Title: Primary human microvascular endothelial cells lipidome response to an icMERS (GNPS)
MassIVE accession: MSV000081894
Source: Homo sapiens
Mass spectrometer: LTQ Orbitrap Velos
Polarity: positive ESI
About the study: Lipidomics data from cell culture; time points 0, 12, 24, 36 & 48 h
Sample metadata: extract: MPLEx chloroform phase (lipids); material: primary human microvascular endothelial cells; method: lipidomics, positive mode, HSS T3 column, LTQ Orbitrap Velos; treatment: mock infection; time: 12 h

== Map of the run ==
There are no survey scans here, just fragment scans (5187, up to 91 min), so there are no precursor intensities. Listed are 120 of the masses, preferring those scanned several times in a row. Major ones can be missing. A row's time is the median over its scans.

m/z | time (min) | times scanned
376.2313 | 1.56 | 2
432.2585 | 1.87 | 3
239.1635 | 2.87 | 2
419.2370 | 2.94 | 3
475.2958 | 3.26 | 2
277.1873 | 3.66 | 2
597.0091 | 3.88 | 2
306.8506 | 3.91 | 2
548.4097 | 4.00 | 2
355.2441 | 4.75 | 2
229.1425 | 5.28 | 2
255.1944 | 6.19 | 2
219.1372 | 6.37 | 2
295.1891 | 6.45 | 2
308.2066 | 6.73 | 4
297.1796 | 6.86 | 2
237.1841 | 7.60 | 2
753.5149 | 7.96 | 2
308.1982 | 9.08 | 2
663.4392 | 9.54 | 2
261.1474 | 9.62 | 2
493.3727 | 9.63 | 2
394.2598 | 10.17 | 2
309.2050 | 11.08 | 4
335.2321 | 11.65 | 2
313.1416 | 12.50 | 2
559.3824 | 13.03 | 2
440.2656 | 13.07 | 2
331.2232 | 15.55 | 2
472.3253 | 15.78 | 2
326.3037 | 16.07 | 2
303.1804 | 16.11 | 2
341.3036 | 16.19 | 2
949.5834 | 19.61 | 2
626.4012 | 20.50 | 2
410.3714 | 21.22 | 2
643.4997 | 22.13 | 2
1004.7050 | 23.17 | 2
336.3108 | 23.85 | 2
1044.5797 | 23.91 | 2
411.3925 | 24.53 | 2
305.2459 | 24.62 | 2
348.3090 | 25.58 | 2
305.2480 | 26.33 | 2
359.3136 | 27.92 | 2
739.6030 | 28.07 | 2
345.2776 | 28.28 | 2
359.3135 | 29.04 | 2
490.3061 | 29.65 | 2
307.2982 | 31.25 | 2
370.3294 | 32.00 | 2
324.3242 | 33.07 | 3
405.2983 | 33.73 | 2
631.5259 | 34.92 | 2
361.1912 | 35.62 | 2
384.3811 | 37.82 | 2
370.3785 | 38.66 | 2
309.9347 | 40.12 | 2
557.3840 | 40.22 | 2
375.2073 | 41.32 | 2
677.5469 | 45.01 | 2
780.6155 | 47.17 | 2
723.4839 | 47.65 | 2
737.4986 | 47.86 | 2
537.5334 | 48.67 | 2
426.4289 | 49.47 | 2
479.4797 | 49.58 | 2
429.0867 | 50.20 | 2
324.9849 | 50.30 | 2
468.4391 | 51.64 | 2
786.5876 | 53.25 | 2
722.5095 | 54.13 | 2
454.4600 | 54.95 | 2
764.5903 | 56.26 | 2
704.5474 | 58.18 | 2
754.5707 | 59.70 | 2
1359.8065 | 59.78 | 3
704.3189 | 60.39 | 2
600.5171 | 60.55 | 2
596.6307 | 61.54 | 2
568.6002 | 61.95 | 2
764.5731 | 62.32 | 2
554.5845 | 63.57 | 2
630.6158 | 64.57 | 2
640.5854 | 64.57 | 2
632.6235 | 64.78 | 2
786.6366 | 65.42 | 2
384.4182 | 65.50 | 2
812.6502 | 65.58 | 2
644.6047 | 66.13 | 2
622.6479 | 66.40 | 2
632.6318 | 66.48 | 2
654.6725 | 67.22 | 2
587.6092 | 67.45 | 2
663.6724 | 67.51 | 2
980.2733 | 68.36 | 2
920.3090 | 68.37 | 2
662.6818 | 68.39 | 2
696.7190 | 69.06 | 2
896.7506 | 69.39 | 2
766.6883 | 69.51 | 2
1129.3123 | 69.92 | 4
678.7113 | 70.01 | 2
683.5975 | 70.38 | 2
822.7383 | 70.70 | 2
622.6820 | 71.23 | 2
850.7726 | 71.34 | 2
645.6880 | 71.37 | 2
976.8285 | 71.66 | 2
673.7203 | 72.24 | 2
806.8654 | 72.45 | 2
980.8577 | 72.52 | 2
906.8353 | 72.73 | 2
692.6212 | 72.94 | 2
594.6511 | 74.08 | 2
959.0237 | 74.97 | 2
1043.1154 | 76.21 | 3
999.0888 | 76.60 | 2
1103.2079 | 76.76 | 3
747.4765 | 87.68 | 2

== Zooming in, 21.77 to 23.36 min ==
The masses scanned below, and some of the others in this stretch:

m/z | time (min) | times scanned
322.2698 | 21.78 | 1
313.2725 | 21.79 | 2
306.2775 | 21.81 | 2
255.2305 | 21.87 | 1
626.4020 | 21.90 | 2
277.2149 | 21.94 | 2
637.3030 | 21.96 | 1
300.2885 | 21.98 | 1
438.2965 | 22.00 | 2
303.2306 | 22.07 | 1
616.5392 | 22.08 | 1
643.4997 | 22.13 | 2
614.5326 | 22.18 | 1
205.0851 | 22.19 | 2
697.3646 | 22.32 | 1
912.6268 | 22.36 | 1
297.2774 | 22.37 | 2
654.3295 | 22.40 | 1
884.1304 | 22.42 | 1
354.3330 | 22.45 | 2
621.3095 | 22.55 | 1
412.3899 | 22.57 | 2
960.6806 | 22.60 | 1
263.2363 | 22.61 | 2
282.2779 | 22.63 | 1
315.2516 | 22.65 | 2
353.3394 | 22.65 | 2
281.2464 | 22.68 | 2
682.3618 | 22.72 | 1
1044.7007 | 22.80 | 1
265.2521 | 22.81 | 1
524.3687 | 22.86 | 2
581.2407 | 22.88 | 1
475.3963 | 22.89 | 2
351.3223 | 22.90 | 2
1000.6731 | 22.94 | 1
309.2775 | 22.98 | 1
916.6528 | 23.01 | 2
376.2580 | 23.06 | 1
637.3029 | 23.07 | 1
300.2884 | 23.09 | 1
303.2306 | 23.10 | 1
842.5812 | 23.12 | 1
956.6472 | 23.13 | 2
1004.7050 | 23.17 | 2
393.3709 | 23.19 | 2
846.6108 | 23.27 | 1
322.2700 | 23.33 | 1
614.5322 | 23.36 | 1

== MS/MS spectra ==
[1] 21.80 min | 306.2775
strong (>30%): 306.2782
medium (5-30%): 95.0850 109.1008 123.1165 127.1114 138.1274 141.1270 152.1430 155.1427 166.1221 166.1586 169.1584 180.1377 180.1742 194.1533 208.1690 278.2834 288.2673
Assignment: Composition C20H36NO+; not identified further. Estimated probability 0.98.
Peak formulas, by exact mass: 95.0850 C7H11+ | 109.1008 C8H13+ | 123.1165 C9H15+ | 127.1114 C8H15O+ | 138.1274 C9H16N+ | 141.1270 C9H17O+ | 152.1430 C10H18N+ | 155.1427 C10H19O+ | 166.1221 C10H16NO+ | 166.1586 C11H20N+ | 169.1584 C11H21O+ | 180.1377 C11H18NO+ | 180.1742 C12H22N+ | 194.1533 C12H20NO+ | 208.1690 C13H22NO+ loss of C7H14 | 278.2834 C19H36N+ loss of CO | 288.2673 C20H34N+ loss of H2O | 306.2782 C20H36NO+ precursor

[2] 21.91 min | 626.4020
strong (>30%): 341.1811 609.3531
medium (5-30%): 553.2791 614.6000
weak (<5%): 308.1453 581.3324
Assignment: Composition C37H56NO7+; not identified further. A better scan would help confirm this. Some main peaks are unassigned, so the spectrum may be mixed.

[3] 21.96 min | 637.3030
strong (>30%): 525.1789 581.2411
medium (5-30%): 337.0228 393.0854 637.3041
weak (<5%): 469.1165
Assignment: Formula candidates: C29H49O15+, score 0.79. Top candidate: [M+H]+ of C29H48O15. Under C29H49O15+: peaks explained: 581.2411 C25H41O15+, 525.1789 C21H33O15+, 469.1165 C17H25O15+, 393.0854 C11H21O15+. Losses from the precursor: C4H8 to 581.2411.

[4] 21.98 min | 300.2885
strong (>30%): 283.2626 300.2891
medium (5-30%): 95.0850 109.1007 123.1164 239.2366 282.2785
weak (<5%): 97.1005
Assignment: Tentatively Palmitoylethanolamide, CCCCCCCCCCCCCCCC(=O)NCCO or a related isomer (C18H37NO2, [M+H]+). Estimated probability 0.52. Likely class: Organonitrogen compounds.
Peak formulas, by exact mass: 95.0850 C7H11+ | 109.1007 C8H13+ | 123.1164 C9H15+ | 239.2366 C16H31O+ loss of C2H7NO | 282.2785 C18H36NO+ loss of H2O | 283.2626 C18H35O2+ loss of NH3 | 300.2891 C18H38NO2+ precursor

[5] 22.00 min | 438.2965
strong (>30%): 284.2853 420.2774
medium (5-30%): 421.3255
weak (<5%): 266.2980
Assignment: Composition C21H45NO6P+; not identified further. A better scan would help confirm this. Some main peaks are unassigned, so the spectrum may be mixed.

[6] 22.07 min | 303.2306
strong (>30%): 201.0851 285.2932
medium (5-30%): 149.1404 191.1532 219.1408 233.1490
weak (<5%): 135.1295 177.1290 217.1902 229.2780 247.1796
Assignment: Composition C20H31O2+; not identified further. A better scan would help confirm this. Some main peaks are unassigned, so the spectrum may be mixed.

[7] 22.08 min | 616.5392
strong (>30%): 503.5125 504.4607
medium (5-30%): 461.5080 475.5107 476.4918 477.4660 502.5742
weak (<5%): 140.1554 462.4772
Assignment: Reads as inorganic or metal-containing ion. Estimated probability 0.80.

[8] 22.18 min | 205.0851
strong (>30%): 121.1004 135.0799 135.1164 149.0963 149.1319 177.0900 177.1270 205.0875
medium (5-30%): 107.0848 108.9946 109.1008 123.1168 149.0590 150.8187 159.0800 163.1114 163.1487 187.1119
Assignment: Composition C12H13O3+; not identified further.

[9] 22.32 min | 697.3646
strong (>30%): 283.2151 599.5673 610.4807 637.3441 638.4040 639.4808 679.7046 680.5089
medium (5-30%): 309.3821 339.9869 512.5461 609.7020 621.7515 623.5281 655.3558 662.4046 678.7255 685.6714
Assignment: Losses from the precursor: C2H2O to 655.3558, C2H4O2 to 637.3441.

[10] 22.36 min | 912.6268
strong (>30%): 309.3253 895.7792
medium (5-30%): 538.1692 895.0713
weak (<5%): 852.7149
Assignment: Tentative composition C46H90NO16+. A better scan would help confirm this. Some main peaks are unassigned, so the spectrum may be mixed.

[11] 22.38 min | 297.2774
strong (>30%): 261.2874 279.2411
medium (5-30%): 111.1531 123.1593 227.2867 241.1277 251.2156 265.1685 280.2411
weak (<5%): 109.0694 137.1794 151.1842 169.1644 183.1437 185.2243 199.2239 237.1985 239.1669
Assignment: Composition C19H37O2+; not identified further. A better scan would help confirm this. Some main peaks are unassigned, so the spectrum may be mixed.

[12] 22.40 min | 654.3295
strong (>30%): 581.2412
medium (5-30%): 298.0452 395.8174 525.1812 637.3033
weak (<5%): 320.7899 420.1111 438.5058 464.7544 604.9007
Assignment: Tentative composition C33H54NO8P2+. Estimated probability 0.58.
Peak formulas, by exact mass: 581.2412 C29H43O8P2+ loss of C4H11N | 637.3033 C33H51O8P2+ loss of NH3
Chance of each structure for C33H50O8P2 [M+NH4]+: CC(C)(C)c1ccc(OP2(=O)OCC3(CO2)COP(=O)(Oc2ccc(C(C)(C)C)cc2C(C)(C)C)OC3)c(C(C)(C)C)c1 (0.33) | not listed (0.67)

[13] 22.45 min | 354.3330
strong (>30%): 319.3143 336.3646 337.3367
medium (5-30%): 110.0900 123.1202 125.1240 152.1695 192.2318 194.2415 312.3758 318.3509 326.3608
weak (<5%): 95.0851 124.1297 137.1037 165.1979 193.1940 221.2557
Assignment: Composition C22H44NO2+; not identified further. A better scan would help confirm this.

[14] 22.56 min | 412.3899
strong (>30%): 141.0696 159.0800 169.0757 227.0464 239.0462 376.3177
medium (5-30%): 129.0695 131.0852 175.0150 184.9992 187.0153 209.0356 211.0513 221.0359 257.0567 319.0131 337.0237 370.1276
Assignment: Fragments with one fitting formula: 141.0696 C11H9+, 131.0852 C10H11+, 129.0695 C10H9+.

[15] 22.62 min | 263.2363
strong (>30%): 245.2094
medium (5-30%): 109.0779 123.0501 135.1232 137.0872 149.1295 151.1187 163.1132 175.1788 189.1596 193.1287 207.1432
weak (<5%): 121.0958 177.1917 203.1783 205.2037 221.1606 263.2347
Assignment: Composition C18H31O+; not identified further. A better scan would help confirm this. Some main peaks are unassigned, so the spectrum may be mixed.

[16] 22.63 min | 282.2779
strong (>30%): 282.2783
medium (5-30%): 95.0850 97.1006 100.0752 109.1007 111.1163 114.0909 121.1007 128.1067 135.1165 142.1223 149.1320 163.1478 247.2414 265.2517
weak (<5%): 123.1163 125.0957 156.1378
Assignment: Tentatively the lipid FA 18:1 amide (C18H35NO, [M+H]+). Estimated probability 0.61.
Peak formulas, by exact mass: 95.0850 C7H11+ | 97.1006 C7H13+ | 100.0752 C5H10NO+ | 109.1007 C8H13+ | 111.1163 C8H15+ | 114.0909 C6H12NO+ | 121.1007 C9H13+ | 123.1163 C9H15+ | 125.0957 C8H13O+ | 128.1067 C7H14NO+ | 135.1165 C10H15+ | 142.1223 C8H16NO+ | 149.1320 C11H17+ | 156.1378 C9H18NO+ | 247.2414 C18H31+ loss of H2O + NH3 | 265.2517 C18H33O+ loss of NH3 | 282.2783 C18H36NO+ precursor

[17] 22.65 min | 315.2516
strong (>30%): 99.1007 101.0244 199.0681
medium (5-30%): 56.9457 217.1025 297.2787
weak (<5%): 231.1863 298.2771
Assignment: Composition C18H35O4+; not identified further. A better scan would help confirm this. Some main peaks are unassigned, so the spectrum may be mixed.

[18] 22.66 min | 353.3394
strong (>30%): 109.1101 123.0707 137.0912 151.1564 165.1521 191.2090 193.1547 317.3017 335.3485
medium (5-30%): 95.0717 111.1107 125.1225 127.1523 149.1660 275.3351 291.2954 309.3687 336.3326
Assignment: Composition C23H45O2+; not identified further. A better scan would help confirm this. Some main peaks are unassigned, so the spectrum may be mixed.

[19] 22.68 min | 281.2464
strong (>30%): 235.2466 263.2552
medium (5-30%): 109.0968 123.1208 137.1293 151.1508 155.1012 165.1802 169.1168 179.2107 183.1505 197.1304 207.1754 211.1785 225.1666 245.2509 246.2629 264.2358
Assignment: Tentative composition C18H33O2+. Some main peaks are unassigned, so the spectrum may be mixed.

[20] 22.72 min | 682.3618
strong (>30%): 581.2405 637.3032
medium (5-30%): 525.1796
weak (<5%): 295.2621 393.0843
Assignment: Formula candidates: C31H56NO15+, score 0.82. Under C31H56NO15+: fragments: 637.3032 C29H49O15+, 581.2405 C25H41O15+, 525.1796 C21H33O15+, 295.2621 C19H35O2+. Losses from the precursor: C2H7N to 637.3032.

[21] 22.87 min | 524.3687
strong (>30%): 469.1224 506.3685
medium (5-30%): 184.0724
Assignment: Tentative composition C26H55NO7P+. Some main peaks are unassigned, so the spectrum may be mixed.

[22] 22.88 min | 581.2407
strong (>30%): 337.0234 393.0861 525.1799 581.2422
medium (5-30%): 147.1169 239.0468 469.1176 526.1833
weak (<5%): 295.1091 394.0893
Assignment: Losses from the precursor: C4H8 to 525.1799. Fragments with one fitting formula: 147.1169 C11H15+.

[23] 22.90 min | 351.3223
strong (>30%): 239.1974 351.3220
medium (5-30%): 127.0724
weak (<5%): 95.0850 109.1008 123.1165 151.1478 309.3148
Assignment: Formula candidates: C21H44NaO2+, score 0.12. Fragments with one fitting formula: 123.1165 C9H15+, 109.1008 C8H13+.

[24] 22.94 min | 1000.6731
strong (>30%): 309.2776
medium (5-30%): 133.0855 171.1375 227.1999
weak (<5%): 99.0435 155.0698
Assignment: Fragments with one fitting formula: 171.1375 C10H19O2+, 133.0855 C6H13O3+.

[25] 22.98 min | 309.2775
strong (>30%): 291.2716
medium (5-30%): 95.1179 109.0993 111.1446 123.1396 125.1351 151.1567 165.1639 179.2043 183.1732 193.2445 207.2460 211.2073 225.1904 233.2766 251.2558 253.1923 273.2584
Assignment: Composition C20H37O2+; not identified further. Some main peaks are unassigned, so the spectrum may be mixed.

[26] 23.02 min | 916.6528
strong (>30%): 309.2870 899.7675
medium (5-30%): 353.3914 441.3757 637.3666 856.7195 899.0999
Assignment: Tentative composition C46H94NO16+. A better scan would help confirm this. Some main peaks are unassigned, so the spectrum may be mixed.

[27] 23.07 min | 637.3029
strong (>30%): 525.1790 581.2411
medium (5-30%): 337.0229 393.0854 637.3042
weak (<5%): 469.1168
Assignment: Tentative composition C33H51O8P2+. Another ion of the same compound would help confirm this. Estimated probability 0.67.
Peak formulas, by exact mass: 337.0229 C11H15O8P2+ | 393.0854 C15H23O8P2+ | 469.1168 C21H27O8P2+ | 525.1790 C25H35O8P2+ | 581.2411 C29H43O8P2+ loss of C4H8 | 637.3042 C33H51O8P2+ precursor

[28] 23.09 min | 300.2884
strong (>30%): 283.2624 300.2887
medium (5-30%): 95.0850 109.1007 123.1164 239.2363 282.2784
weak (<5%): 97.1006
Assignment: Tentatively Palmitoylethanolamide, CCCCCCCCCCCCCCCC(=O)NCCO or a related isomer (C18H37NO2, [M+H]+). Estimated probability 0.52. Likely class: Organonitrogen compounds.
Peak formulas, by exact mass: 95.0850 C7H11+ | 109.1007 C8H13+ | 123.1164 C9H15+ | 239.2363 C16H31O+ loss of C2H7NO | 282.2784 C18H36NO+ loss of H2O | 283.2624 C18H35O2+ loss of NH3 | 300.2887 C18H38NO2+ precursor

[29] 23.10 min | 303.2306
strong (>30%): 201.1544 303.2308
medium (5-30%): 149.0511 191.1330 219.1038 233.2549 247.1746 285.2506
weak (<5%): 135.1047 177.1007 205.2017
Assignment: Composition C20H31O2+; not identified further. A better scan would help confirm this. Some main peaks are unassigned, so the spectrum may be mixed.

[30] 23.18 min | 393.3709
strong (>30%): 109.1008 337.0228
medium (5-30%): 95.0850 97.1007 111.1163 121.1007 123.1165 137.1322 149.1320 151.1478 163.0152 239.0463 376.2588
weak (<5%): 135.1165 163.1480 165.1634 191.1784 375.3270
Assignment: Tentative composition C26H49O2+. A better scan would help confirm this.

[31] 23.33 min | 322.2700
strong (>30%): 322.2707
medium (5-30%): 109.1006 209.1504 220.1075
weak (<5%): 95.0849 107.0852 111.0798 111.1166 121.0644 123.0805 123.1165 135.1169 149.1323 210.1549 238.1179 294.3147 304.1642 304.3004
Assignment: Tentatively Palmitoylethanolamide, CCCCCCCCCCCCCCCC(=O)NCCO or a related isomer (C18H37NO2, [M+Na]+). Another ion of the same compound would help confirm this. Estimated probability 0.61.
Peak formulas, by exact mass: 95.0849 C7H11+ | 107.0852 C8H11+ | 109.1006 C8H13+ | 111.0798 C7H11O+ | 111.1166 C8H15+ | 123.0805 C8H11O+ | 123.1165 C9H15+ | 135.1169 C10H15+ | 149.1323 C11H17+ | 209.1504 C11H22NaO2+ | 322.2707 C18H37NNaO2+ precursor

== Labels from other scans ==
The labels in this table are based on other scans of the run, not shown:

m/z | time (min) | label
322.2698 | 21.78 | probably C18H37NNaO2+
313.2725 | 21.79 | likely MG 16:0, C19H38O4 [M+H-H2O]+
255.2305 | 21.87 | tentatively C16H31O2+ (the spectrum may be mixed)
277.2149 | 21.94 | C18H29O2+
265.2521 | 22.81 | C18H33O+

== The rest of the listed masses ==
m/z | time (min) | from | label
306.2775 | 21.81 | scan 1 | C20H36NO+
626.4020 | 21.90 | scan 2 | probably C37H56NO7+ (the spectrum may be mixed)
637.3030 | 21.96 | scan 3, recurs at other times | unknown (perhaps background, or a peak's tail)
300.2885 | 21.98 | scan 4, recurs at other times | tentatively Palmitoylethanolamide or an isomer, C18H37NO2 [M+H]+ (perhaps background, or a peak's tail)
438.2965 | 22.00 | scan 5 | probably C21H45NO6P+ (the spectrum may be mixed)
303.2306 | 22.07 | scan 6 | probably C20H31O2+ (the spectrum may be mixed)
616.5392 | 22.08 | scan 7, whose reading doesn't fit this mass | unknown
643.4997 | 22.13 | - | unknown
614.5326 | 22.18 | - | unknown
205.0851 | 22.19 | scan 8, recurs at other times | probably C12H13O3+ (perhaps background, or a peak's tail)
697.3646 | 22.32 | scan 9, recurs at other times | unknown (perhaps background, or a peak's tail)
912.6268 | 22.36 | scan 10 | tentatively C46H90NO16+ (the spectrum may be mixed)
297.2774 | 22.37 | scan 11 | probably C19H37O2+ (the spectrum may be mixed)
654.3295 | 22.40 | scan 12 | tentatively C33H54NO8P2+
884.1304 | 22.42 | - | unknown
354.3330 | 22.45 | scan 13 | probably C22H44NO2+
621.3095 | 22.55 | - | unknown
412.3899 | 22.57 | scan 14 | unknown
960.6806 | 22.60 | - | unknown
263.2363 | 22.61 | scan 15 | probably C18H31O+ (the spectrum may be mixed)
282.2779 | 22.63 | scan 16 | tentatively FA 18:1 amide, C18H35NO [M+H]+, usually a lab contaminant
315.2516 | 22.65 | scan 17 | probably C18H35O4+ (the spectrum may be mixed)
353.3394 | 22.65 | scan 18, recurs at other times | probably C23H45O2+ (the spectrum may be mixed) (perhaps background, or a peak's tail)
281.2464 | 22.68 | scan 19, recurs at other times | tentatively C18H33O2+ (the spectrum may be mixed) (perhaps background, or a peak's tail)
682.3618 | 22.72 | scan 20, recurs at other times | unknown (perhaps background, or a peak's tail)
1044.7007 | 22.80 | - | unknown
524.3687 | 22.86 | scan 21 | tentatively C26H55NO7P+ (the spectrum may be mixed)
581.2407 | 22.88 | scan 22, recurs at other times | unknown (perhaps background, or a peak's tail)
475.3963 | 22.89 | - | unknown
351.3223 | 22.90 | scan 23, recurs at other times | unknown (perhaps background, or a peak's tail)
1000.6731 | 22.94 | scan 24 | unknown
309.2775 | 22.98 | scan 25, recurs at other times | probably C20H37O2+ (the spectrum may be mixed) (perhaps background, or a peak's tail)
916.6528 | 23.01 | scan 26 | tentatively C46H94NO16+ (the spectrum may be mixed)
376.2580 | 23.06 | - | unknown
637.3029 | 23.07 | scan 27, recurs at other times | tentatively C33H51O8P2+ (perhaps background, or a peak's tail)
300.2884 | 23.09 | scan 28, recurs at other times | tentatively Palmitoylethanolamide or an isomer, C18H37NO2 [M+H]+ (perhaps background, or a peak's tail)
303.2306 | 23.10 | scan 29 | probably C20H31O2+ (the spectrum may be mixed)
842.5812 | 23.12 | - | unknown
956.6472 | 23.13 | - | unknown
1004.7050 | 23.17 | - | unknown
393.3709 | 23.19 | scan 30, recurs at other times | tentatively C26H49O2+ (perhaps background, or a peak's tail)
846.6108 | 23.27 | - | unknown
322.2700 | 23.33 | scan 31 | tentatively Palmitoylethanolamide or an isomer, C18H37NO2 [M+Na]+
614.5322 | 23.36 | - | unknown